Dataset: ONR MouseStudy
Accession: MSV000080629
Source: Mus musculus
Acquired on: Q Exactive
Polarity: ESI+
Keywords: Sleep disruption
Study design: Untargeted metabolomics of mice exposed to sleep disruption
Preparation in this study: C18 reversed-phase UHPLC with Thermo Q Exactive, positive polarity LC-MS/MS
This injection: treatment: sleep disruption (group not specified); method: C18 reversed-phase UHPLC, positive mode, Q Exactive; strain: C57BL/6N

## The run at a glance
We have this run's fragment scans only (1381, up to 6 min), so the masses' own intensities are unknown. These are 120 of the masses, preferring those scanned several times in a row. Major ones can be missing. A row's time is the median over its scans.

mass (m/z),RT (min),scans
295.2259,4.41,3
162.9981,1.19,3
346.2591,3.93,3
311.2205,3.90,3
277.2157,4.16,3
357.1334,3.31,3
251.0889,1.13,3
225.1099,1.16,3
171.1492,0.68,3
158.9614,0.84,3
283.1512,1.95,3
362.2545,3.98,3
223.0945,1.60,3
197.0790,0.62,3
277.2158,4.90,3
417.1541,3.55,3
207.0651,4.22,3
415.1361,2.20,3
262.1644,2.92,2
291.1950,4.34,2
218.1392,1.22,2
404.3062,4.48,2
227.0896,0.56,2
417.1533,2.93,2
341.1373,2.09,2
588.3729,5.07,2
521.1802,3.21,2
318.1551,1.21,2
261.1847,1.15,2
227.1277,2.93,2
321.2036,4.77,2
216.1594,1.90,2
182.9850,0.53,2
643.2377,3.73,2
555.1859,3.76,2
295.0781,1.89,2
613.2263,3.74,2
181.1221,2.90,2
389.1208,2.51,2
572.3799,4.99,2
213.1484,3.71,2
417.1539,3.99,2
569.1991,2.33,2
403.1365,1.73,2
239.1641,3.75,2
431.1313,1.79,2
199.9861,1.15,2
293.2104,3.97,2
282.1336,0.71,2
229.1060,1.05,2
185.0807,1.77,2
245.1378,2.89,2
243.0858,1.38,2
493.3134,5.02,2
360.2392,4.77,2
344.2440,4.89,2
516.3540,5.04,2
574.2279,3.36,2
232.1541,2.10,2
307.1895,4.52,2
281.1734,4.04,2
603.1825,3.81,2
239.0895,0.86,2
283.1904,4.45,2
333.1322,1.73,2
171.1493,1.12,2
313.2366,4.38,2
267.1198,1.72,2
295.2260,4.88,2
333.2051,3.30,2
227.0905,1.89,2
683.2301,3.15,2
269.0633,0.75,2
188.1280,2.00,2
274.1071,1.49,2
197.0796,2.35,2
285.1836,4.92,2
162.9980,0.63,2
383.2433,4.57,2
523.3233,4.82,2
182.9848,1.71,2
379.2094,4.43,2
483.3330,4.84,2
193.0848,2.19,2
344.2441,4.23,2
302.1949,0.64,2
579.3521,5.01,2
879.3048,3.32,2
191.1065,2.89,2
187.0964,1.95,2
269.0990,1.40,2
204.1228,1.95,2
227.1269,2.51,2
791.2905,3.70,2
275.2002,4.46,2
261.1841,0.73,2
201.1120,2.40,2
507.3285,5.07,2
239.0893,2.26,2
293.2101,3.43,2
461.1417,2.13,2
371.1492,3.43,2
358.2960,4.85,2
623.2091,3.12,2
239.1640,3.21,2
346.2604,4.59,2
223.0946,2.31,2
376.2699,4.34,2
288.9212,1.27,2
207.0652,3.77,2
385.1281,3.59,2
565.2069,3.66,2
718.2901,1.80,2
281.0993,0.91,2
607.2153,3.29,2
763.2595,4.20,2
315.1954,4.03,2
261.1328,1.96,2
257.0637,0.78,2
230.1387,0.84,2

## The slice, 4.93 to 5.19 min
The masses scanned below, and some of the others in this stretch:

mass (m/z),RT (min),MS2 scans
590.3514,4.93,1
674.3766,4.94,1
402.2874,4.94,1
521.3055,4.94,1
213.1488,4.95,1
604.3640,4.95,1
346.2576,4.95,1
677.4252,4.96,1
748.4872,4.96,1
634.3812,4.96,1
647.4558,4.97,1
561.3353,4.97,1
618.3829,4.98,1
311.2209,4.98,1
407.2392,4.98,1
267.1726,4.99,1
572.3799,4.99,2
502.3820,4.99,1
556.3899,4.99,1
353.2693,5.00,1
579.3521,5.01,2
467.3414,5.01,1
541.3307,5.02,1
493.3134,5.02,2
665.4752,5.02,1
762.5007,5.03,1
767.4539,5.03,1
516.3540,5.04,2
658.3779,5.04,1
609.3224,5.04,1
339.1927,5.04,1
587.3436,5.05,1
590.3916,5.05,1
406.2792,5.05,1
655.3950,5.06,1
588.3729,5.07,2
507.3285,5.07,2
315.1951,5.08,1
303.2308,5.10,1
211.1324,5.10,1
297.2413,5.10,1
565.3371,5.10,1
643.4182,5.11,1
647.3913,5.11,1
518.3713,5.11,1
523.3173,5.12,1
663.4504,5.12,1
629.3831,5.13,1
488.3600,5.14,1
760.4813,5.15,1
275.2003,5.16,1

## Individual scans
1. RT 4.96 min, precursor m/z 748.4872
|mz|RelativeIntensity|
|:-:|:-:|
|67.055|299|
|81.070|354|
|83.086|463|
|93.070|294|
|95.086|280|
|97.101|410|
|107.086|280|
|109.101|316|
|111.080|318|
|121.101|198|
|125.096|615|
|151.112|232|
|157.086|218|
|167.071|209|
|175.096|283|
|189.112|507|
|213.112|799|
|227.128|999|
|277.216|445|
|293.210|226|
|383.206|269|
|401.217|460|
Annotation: C38H70NO13+; most likely C38H66O13 as [M+NH4]+. No structure assigned. Estimated probability 0.75.
Annotated peaks: 401.217 C20H33O8+ | 383.206 C20H31O7+ | 293.210 C18H29O3+ | 277.216 C18H29O2+ | 227.128 C12H19O4+ | 213.112 C11H17O4+ | 189.112 C9H17O4+ | 175.096 C8H15O4+ | 167.071 C9H11O3+ | 157.086 C8H13O3+ | 151.112 C10H15O+ | 125.096 C8H13O+ | 121.101 C9H13+ | 111.080 C7H11O+ | 109.101 C8H13+ | 107.086 C8H11+ | 97.101 C7H13+ | 95.086 C7H11+ | 93.070 C7H9+ | 83.086 C6H11+ | 81.070 C6H9+ | 67.055 C5H7+

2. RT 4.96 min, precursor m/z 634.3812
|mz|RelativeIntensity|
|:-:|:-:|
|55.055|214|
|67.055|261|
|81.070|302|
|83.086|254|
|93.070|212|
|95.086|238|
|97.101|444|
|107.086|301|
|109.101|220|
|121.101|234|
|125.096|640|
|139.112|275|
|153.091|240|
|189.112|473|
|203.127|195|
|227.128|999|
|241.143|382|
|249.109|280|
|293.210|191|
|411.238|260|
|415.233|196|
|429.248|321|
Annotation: Best ion formula, uncertain: C31H56NO12+.
Annotated peaks: 429.248 C22H37O8+ | 415.233 C21H35O8+ | 411.238 C22H35O7+ | 293.210 C18H29O3+ | 241.143 C13H21O4+ | 227.128 C12H19O4+ | 203.127 C10H19O4+ | 189.112 C9H17O4+ | 153.091 C9H13O2+ | 139.112 C9H15O+ | 125.096 C8H13O+ | 121.101 C9H13+ | 109.101 C8H13+ | 107.086 C8H11+ | 97.101 C7H13+ | 95.086 C7H11+ | 93.070 C7H9+ | 83.086 C6H11+ | 81.070 C6H9+ | 67.055 C5H7+ | 55.055 C4H7+

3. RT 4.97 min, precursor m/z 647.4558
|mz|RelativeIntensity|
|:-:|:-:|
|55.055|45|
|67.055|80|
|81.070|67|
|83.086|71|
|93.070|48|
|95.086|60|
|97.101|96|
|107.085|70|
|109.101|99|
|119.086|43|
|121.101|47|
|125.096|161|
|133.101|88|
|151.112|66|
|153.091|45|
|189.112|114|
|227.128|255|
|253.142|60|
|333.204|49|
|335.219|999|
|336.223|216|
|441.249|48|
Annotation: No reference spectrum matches. No formula scored well. Low-mass fragments fit 133.101 C10H13+, 109.101 C8H13+, 107.085 C8H11+, 97.101 C7H13+, 95.086 C7H11+, 83.086 C6H11+, 81.070 C6H9+, 67.055 C5H7+.

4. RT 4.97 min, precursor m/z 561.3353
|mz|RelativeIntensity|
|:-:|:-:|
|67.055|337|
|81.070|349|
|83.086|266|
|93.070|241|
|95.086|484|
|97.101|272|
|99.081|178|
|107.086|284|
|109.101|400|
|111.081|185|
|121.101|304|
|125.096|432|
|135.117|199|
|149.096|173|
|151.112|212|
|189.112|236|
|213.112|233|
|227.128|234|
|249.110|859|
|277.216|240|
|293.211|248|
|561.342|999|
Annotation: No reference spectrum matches. No formula scored well. Low-mass fragments fit 135.117 C10H15+, 121.101 C9H13+, 109.101 C8H13+, 107.086 C8H11+, 97.101 C7H13+, 95.086 C7H11+, 93.070 C7H9+, 83.086 C6H11+, 81.070 C6H9+, 67.055 C5H7+.

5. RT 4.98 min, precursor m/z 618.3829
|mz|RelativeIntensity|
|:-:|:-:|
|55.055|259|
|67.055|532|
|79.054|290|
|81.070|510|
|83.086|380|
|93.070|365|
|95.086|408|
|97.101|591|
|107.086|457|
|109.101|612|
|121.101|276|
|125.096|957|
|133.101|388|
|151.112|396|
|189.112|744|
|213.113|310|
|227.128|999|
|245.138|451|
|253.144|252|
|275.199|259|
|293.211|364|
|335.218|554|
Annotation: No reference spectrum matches. Ranked ion formulas (unconfirmed): C31H56NO11+ 0.35. Low-mass fragments fit 133.101 C10H13+, 121.101 C9H13+, 109.101 C8H13+, 107.086 C8H11+, 97.101 C7H13+, 95.086 C7H11+, 93.070 C7H9+, 83.086 C6H11+, 81.070 C6H9+, 79.054 C6H7+, 67.055 C5H7+, 55.055 C4H7+.

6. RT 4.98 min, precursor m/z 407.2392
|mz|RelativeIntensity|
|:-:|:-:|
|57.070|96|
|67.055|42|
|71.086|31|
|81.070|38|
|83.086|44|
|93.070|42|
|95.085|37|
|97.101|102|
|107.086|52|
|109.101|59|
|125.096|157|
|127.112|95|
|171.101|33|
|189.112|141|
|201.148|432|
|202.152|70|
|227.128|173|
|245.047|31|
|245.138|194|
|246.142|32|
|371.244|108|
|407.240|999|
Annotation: C21H36NaO6+; most likely C21H36O6 as [M+Na]+. No structure assigned. A better scan would help confirm this. Estimated probability 0.76.
Annotated peaks: 407.240 C21H36NaO6+ precursor | 371.244 C20H35O6+ loss of CHNa | 245.138 C12H21O5+ loss of C9H15NaO | 227.128 C12H19O4+ loss of C9H17NaO2 | 201.148 C11H21O3+ | 189.112 C9H17O4+ | 171.101 C9H15O3+ | 127.112 C8H15O+ | 125.096 C8H13O+ | 109.101 C8H13+ | 107.086 C8H11+ | 97.101 C7H13+ | 95.085 C7H11+ | 93.070 C7H9+ | 83.086 C6H11+ | 81.070 C6H9+ | 71.086 C5H11+ | 67.055 C5H7+ | 57.070 C4H9+

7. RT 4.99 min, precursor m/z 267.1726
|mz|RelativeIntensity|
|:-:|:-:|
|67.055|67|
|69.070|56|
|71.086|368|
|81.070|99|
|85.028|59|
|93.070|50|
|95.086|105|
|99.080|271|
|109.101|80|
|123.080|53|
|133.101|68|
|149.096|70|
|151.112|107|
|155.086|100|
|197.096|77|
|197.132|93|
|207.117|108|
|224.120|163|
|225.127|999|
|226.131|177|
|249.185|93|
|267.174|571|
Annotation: Best ion formula, uncertain: C19H23O+. Estimated probability 0.60.
Annotated peaks: 267.174 C19H23O+ precursor | 225.127 C16H17O+ loss of C3H6 | 224.120 C16H16O+• | 207.117 C16H15+ loss of C3H8O | 197.132 C15H17+ loss of C4H6O | 197.096 C14H13O+ loss of C5H10 | 155.086 C12H11+ loss of C7H12O | 151.112 C10H15O+ loss of C9H8 | 149.096 C10H13O+ loss of C9H10 | 133.101 C10H13+ loss of C9H10O | 123.080 C8H11O+ loss of C11H12 | 109.101 C8H13+ loss of C11H10O | 99.080 C6H11O+ loss of C13H12 | 95.086 C7H11+ loss of C12H12O | 93.070 C7H9+ loss of C12H14O | 81.070 C6H9+ loss of C13H14O | 71.086 C5H11+ loss of C14H12O | 69.070 C5H9+ loss of C14H14O | 67.055 C5H7+

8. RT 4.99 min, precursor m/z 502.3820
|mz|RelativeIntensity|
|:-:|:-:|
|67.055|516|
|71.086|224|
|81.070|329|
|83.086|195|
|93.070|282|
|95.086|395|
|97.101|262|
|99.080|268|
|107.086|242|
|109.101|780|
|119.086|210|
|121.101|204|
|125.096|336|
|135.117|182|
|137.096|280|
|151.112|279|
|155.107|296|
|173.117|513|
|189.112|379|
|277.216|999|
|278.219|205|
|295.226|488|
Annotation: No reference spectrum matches. No formula scored well. Low-mass fragments fit 135.117 C10H15+, 121.101 C9H13+, 119.086 C9H11+, 109.101 C8H13+, 107.086 C8H11+, 97.101 C7H13+, 95.086 C7H11+, 93.070 C7H9+, 83.086 C6H11+, 81.070 C6H9+, 71.086 C5H11+, 67.055 C5H7+.

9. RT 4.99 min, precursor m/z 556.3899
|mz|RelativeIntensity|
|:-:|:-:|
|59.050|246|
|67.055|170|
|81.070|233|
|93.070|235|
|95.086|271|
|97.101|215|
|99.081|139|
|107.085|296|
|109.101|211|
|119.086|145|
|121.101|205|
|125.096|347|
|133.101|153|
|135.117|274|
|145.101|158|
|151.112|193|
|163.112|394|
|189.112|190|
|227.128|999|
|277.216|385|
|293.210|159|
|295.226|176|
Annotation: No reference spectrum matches. No formula scored well. Low-mass fragments fit 145.101 C11H13+, 135.117 C10H15+, 133.101 C10H13+, 121.101 C9H13+, 119.086 C9H11+, 109.101 C8H13+, 107.085 C8H11+, 97.101 C7H13+, 95.086 C7H11+, 93.070 C7H9+, 81.070 C6H9+, 67.055 C5H7+, 59.050 C3H7O+.

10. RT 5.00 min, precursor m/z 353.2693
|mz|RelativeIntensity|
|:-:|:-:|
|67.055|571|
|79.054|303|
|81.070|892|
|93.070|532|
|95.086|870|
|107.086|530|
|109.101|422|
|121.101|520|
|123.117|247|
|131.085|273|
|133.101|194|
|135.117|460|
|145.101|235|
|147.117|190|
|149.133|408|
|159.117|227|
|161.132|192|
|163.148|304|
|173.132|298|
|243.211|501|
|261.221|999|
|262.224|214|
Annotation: Tentatively the lipid MG 18:3 (C21H36O4, [M+H]+). Estimated probability 0.57.
Annotated peaks: 261.221 C18H29O+ loss of C3H8O3 | 243.211 C18H27+ | 173.132 C13H17+ | 163.148 C12H19+ loss of C9H18O4 | 161.132 C12H17+ loss of C9H20O4 | 159.117 C12H15+ | 149.133 C11H17+ | 147.117 C11H15+ | 145.101 C11H13+ | 135.117 C10H15+ | 133.101 C10H13+ | 131.085 C10H11+ | 123.117 C9H15+ | 121.101 C9H13+ | 109.101 C8H13+ | 107.086 C8H11+ | 95.086 C7H11+ | 93.070 C7H9+ | 81.070 C6H9+ | 79.054 C6H7+ | 67.055 C5H7+

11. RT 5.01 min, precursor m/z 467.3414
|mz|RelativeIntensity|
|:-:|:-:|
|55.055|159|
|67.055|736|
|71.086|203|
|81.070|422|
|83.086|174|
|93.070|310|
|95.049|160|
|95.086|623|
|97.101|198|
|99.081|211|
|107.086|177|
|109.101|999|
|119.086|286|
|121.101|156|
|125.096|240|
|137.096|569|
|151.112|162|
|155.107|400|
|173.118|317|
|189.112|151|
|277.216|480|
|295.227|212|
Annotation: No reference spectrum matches. No formula scored well. Low-mass fragments fit 121.101 C9H13+, 119.086 C9H11+, 109.101 C8H13+, 107.086 C8H11+, 97.101 C7H13+, 95.086 C7H11+, 93.070 C7H9+, 83.086 C6H11+, 81.070 C6H9+, 71.086 C5H11+, 67.055 C5H7+, 55.055 C4H7+.

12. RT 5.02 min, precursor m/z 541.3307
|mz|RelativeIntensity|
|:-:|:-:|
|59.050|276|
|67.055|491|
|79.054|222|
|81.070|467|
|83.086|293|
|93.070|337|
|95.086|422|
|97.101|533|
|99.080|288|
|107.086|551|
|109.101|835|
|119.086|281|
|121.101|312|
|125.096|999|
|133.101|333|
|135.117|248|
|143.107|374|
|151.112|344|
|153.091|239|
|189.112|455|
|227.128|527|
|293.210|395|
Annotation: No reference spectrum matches. Ranked ion formulas (unconfirmed): C36H45O4+ 0.24. Low-mass fragments fit 135.117 C10H15+, 133.101 C10H13+, 121.101 C9H13+, 119.086 C9H11+, 109.101 C8H13+, 107.086 C8H11+, 97.101 C7H13+, 95.086 C7H11+, 93.070 C7H9+, 83.086 C6H11+, 81.070 C6H9+, 79.054 C6H7+, 67.055 C5H7+, 59.050 C3H7O+.

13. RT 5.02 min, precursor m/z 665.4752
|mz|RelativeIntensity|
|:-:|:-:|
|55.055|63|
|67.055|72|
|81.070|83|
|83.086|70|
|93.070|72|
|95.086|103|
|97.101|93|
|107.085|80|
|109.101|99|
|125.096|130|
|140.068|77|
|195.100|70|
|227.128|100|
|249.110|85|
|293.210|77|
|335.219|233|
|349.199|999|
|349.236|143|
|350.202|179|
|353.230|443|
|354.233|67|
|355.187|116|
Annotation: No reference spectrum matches. No formula scored well. Low-mass fragments fit 109.101 C8H13+, 107.085 C8H11+, 97.101 C7H13+, 95.086 C7H11+, 93.070 C7H9+, 83.086 C6H11+, 81.070 C6H9+, 67.055 C5H7+, 55.055 C4H7+.

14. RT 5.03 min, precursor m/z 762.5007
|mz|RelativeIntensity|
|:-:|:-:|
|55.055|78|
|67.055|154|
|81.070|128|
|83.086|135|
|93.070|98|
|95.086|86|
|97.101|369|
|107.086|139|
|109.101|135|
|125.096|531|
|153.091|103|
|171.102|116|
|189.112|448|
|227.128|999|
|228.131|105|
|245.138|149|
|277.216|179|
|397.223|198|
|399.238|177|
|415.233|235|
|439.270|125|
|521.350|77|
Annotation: C39H72NO13+; most likely C39H68O13 as [M+NH4]+. No structure assigned. Estimated probability 0.73.
Annotated peaks: 439.270 C24H39O7+ | 415.233 C21H35O8+ | 399.238 C21H35O7+ | 397.223 C21H33O7+ | 277.216 C18H29O2+ | 245.138 C12H21O5+ | 227.128 C12H19O4+ | 189.112 C9H17O4+ | 171.102 C9H15O3+ | 153.091 C9H13O2+ | 125.096 C8H13O+ | 109.101 C8H13+ | 107.086 C8H11+ | 97.101 C7H13+ | 95.086 C7H11+ | 93.070 C7H9+ | 83.086 C6H11+ | 81.070 C6H9+ | 67.055 C5H7+ | 55.055 C4H7+

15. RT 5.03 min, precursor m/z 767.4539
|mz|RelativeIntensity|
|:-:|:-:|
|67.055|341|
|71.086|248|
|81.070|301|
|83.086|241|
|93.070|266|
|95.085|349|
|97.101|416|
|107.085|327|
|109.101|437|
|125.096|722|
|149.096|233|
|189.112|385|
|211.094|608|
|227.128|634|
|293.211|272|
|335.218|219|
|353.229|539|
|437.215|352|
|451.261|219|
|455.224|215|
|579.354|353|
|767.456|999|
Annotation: Comes out with scan 14, and the two masses fit one molecule, C39H68O13, as [M+NH4]+ there and [M+Na]+ here. The ion is then C39H68NaO13+.
Annotated peaks: 767.456 C39H68NaO13+ precursor | 455.224 C21H36NaO9+ | 353.229 C18H34NaO5+ | 335.218 C18H32NaO4+ | 293.211 C18H29O3+ | 227.128 C12H19O4+ | 211.094 C9H16NaO4+ | 189.112 C9H17O4+ | 149.096 C10H13O+ | 125.096 C8H13O+ | 109.101 C8H13+ | 107.085 C8H11+ | 97.101 C7H13+ | 95.085 C7H11+ | 93.070 C7H9+ | 83.086 C6H11+ | 81.070 C6H9+ | 71.086 C5H11+ | 67.055 C5H7+

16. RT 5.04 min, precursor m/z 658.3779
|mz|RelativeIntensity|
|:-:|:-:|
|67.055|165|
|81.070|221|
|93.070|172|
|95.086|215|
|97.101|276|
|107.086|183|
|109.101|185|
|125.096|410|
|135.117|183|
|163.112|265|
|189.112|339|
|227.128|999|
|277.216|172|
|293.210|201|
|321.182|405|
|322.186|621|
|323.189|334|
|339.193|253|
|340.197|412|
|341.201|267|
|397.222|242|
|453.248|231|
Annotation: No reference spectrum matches. No formula scored well. Low-mass fragments fit 135.117 C10H15+, 109.101 C8H13+, 107.086 C8H11+, 97.101 C7H13+, 95.086 C7H11+, 93.070 C7H9+, 81.070 C6H9+, 67.055 C5H7+.

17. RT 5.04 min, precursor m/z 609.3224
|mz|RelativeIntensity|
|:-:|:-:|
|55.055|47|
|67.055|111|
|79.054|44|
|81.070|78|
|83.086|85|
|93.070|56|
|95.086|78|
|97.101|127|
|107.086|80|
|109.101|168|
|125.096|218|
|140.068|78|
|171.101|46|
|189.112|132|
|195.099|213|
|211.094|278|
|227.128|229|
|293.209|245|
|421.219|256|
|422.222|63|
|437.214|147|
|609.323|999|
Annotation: Best ion formula, uncertain: C30H50NaO11+.
Annotated peaks: 609.323 C30H50NaO11+ precursor | 293.209 C16H30NaO3+ | 227.128 C12H19O4+ | 211.094 C9H16NaO4+ | 195.099 C9H16NaO3+ | 189.112 C9H17O4+ | 171.101 C9H15O3+ | 125.096 C8H13O+ | 109.101 C8H13+ | 107.086 C8H11+ | 97.101 C7H13+ | 95.086 C7H11+ | 93.070 C7H9+ | 83.086 C6H11+ | 81.070 C6H9+ | 79.054 C6H7+ | 67.055 C5H7+ | 55.055 C4H7+

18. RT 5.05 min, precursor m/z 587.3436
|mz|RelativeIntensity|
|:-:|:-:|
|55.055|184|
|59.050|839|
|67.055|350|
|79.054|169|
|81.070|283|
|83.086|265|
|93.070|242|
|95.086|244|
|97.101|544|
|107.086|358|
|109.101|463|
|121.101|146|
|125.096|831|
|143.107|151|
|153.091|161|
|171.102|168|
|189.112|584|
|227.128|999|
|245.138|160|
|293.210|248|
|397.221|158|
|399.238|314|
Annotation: Best ion formula, uncertain: C30H51O11+.
Annotated peaks: 399.238 C21H35O7+ loss of C9H16O4 | 397.221 C21H33O7+ loss of C9H18O4 | 293.210 C18H29O3+ | 245.138 C12H21O5+ | 227.128 C12H19O4+ | 189.112 C9H17O4+ | 171.102 C9H15O3+ | 153.091 C9H13O2+ | 143.107 C8H15O2+ | 125.096 C8H13O+ | 121.101 C9H13+ | 109.101 C8H13+ | 107.086 C8H11+ | 97.101 C7H13+ | 95.086 C7H11+ | 93.070 C7H9+ | 83.086 C6H11+ | 81.070 C6H9+ | 79.054 C6H7+ | 67.055 C5H7+ | 59.050 C3H7O+ | 55.055 C4H7+

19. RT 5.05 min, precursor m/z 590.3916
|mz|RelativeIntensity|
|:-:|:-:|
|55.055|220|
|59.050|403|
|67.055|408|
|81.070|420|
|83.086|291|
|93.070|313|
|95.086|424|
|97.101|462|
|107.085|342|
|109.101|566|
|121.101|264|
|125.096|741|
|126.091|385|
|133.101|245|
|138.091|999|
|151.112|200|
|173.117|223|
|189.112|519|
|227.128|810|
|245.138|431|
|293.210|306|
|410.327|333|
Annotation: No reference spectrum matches. Ranked ion formulas (unconfirmed): C30H56NO10+ 0.22. Mass differences fit C6H12O6 to 410.327. Low-mass fragments fit 133.101 C10H13+, 121.101 C9H13+, 109.101 C8H13+, 107.085 C8H11+, 97.101 C7H13+, 95.086 C7H11+, 93.070 C7H9+, 83.086 C6H11+, 81.070 C6H9+, 67.055 C5H7+, 59.050 C3H7O+, 55.055 C4H7+.

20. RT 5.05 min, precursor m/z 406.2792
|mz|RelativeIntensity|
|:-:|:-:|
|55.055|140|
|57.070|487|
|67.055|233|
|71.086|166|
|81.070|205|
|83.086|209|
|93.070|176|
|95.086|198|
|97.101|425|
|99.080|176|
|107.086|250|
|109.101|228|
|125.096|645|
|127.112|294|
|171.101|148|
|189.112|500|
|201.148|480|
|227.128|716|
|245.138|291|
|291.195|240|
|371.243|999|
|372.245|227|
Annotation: Best ion formula, uncertain: C20H40NO7+.
Annotated peaks: 371.243 C20H35O6+ loss of H2O + NH3 | 291.195 C18H27O3+ | 245.138 C12H21O5+ loss of C8H19NO2 | 201.148 C11H21O3+ | 189.112 C9H17O4+ | 171.101 C9H15O3+ | 127.112 C8H15O+ | 125.096 C8H13O+ | 109.101 C8H13+ | 107.086 C8H11+ | 99.080 C6H11O+ | 97.101 C7H13+ | 95.086 C7H11+ | 93.070 C7H9+ | 83.086 C6H11+ | 81.070 C6H9+ | 71.086 C5H11+ | 67.055 C5H7+ | 57.070 C4H9+ | 55.055 C4H7+

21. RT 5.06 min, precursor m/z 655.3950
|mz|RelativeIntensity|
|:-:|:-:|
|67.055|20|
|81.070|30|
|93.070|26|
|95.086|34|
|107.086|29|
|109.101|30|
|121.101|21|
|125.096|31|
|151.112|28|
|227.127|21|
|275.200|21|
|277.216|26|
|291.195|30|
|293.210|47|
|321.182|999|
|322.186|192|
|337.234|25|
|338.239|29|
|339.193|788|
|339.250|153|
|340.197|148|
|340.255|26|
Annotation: Best ion formula, uncertain: C40H56NaO6+. Estimated probability 0.75.
Annotated peaks: 339.250 C18H36NaO4+ | 321.182 C20H26NaO2+

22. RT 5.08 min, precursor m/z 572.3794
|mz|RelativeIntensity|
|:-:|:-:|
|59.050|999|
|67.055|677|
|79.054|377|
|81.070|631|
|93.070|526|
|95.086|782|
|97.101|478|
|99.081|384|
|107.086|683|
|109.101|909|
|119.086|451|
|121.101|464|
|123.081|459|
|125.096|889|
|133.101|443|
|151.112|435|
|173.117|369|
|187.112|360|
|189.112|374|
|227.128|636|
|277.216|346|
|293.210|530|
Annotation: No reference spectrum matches. Ranked ion formulas (unconfirmed): C30H54NO9+ 0.42. Low-mass fragments fit 133.101 C10H13+, 121.101 C9H13+, 119.086 C9H11+, 109.101 C8H13+, 107.086 C8H11+, 97.101 C7H13+, 95.086 C7H11+, 93.070 C7H9+, 81.070 C6H9+, 79.054 C6H7+, 67.055 C5H7+, 59.050 C3H7O+.

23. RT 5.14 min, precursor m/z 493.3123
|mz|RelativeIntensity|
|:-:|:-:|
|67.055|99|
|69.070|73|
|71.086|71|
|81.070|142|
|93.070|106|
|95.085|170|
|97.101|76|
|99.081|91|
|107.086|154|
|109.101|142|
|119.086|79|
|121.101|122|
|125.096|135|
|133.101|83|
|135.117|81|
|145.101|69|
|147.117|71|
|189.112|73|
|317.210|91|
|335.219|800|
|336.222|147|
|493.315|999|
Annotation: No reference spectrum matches. Ranked ion formulas (unconfirmed): C23H45N2O9+ 0.14; C26H46NaO7+ 0.09; C24H49N2O4S2+ 0.09. Low-mass fragments fit 147.117 C11H15+, 145.101 C11H13+, 135.117 C10H15+, 133.101 C10H13+, 121.101 C9H13+, 119.086 C9H11+, 109.101 C8H13+, 107.086 C8H11+, 97.101 C7H13+, 95.085 C7H11+, 93.070 C7H9+, 81.070 C6H9+, 71.086 C5H11+, 69.070 C5H9+, 67.055 C5H7+.

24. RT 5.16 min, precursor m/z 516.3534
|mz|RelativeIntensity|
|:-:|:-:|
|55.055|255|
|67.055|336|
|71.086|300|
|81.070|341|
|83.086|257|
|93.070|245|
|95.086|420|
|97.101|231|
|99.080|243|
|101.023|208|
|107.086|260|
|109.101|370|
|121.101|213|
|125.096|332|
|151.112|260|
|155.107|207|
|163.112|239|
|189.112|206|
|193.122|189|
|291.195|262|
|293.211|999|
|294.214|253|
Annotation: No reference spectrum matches. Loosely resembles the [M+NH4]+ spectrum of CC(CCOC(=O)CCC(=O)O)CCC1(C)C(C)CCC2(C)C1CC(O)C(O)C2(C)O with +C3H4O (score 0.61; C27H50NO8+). No formula scored well. Low-mass fragments fit 121.101 C9H13+, 109.101 C8H13+, 107.086 C8H11+, 101.023 C4H5O3+, 97.101 C7H13+, 95.086 C7H11+, 93.070 C7H9+, 83.086 C6H11+, 81.070 C6H9+, 71.086 C5H11+, 67.055 C5H7+, 55.055 C4H7+.

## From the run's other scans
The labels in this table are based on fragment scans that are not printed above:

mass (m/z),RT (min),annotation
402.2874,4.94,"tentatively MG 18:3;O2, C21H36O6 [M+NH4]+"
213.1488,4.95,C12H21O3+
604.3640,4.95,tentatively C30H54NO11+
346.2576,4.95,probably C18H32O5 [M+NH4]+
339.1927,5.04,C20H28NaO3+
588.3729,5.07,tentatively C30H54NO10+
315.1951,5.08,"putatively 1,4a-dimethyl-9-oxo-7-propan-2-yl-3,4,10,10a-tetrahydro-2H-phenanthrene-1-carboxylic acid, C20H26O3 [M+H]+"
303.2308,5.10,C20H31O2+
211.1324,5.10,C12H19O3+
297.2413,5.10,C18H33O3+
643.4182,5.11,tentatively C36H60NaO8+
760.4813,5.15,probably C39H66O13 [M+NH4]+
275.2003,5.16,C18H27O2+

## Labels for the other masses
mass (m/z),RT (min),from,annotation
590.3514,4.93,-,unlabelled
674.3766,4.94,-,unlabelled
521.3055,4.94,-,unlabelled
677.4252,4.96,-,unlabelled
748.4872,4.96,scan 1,probably C38H66O13 [M+NH4]+
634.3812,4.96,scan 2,tentatively C31H56NO12+
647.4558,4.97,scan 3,unlabelled
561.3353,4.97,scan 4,unlabelled
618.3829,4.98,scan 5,unlabelled
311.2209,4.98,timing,probably [M+H-H2O]+ of the molecule that gives 346.2576 (C18H32O5)
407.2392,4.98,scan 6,probably C21H36O6 [M+Na]+
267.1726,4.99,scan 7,tentatively C19H23O+
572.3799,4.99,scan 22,unlabelled
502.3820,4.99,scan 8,unlabelled
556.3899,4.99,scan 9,unlabelled
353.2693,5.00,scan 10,"tentatively MG 18:3, C21H36O4 [M+H]+"
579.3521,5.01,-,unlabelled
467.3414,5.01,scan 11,unlabelled
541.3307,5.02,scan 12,unlabelled
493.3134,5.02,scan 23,unlabelled
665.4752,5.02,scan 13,unlabelled
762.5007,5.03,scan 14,probably C39H68O13 [M+NH4]+
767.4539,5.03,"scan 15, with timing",probably [M+Na]+ of the molecule that gives 762.5007 (C39H68O13)
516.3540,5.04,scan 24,unlabelled
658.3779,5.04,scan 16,unlabelled
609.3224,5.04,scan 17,tentatively C30H50NaO11+
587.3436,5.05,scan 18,tentatively C30H51O11+
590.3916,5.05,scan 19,unlabelled
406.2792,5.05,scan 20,tentatively C20H40NO7+
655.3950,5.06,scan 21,tentatively C40H56NaO6+
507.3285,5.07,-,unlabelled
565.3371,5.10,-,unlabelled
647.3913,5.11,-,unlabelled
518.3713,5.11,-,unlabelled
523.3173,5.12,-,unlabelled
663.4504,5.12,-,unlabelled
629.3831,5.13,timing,probably [2M+H]+ of the molecule that gives 315.1951 (C20H26O3)
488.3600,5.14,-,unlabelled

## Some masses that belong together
- At 4.95 min, 2 masses probably come from one molecule, C18H32O5: 346.2576 [M+NH4]+ and 311.2209 [M+H-H2O]+.
- At 5.03 min, 2 masses probably come from one molecule, C39H68O13: 762.5007 [M+NH4]+ and 767.4539 [M+Na]+.
- At 5.08 min, 2 masses probably come from one molecule, putatively 1,4a-dimethyl-9-oxo-7-propan-2-yl-3,4,10,10a-tetrahydro-2H-phenanthrene-1-carboxylic acid (C20H26O3): 315.1951 [M+H]+ and 629.3831 [2M+H]+.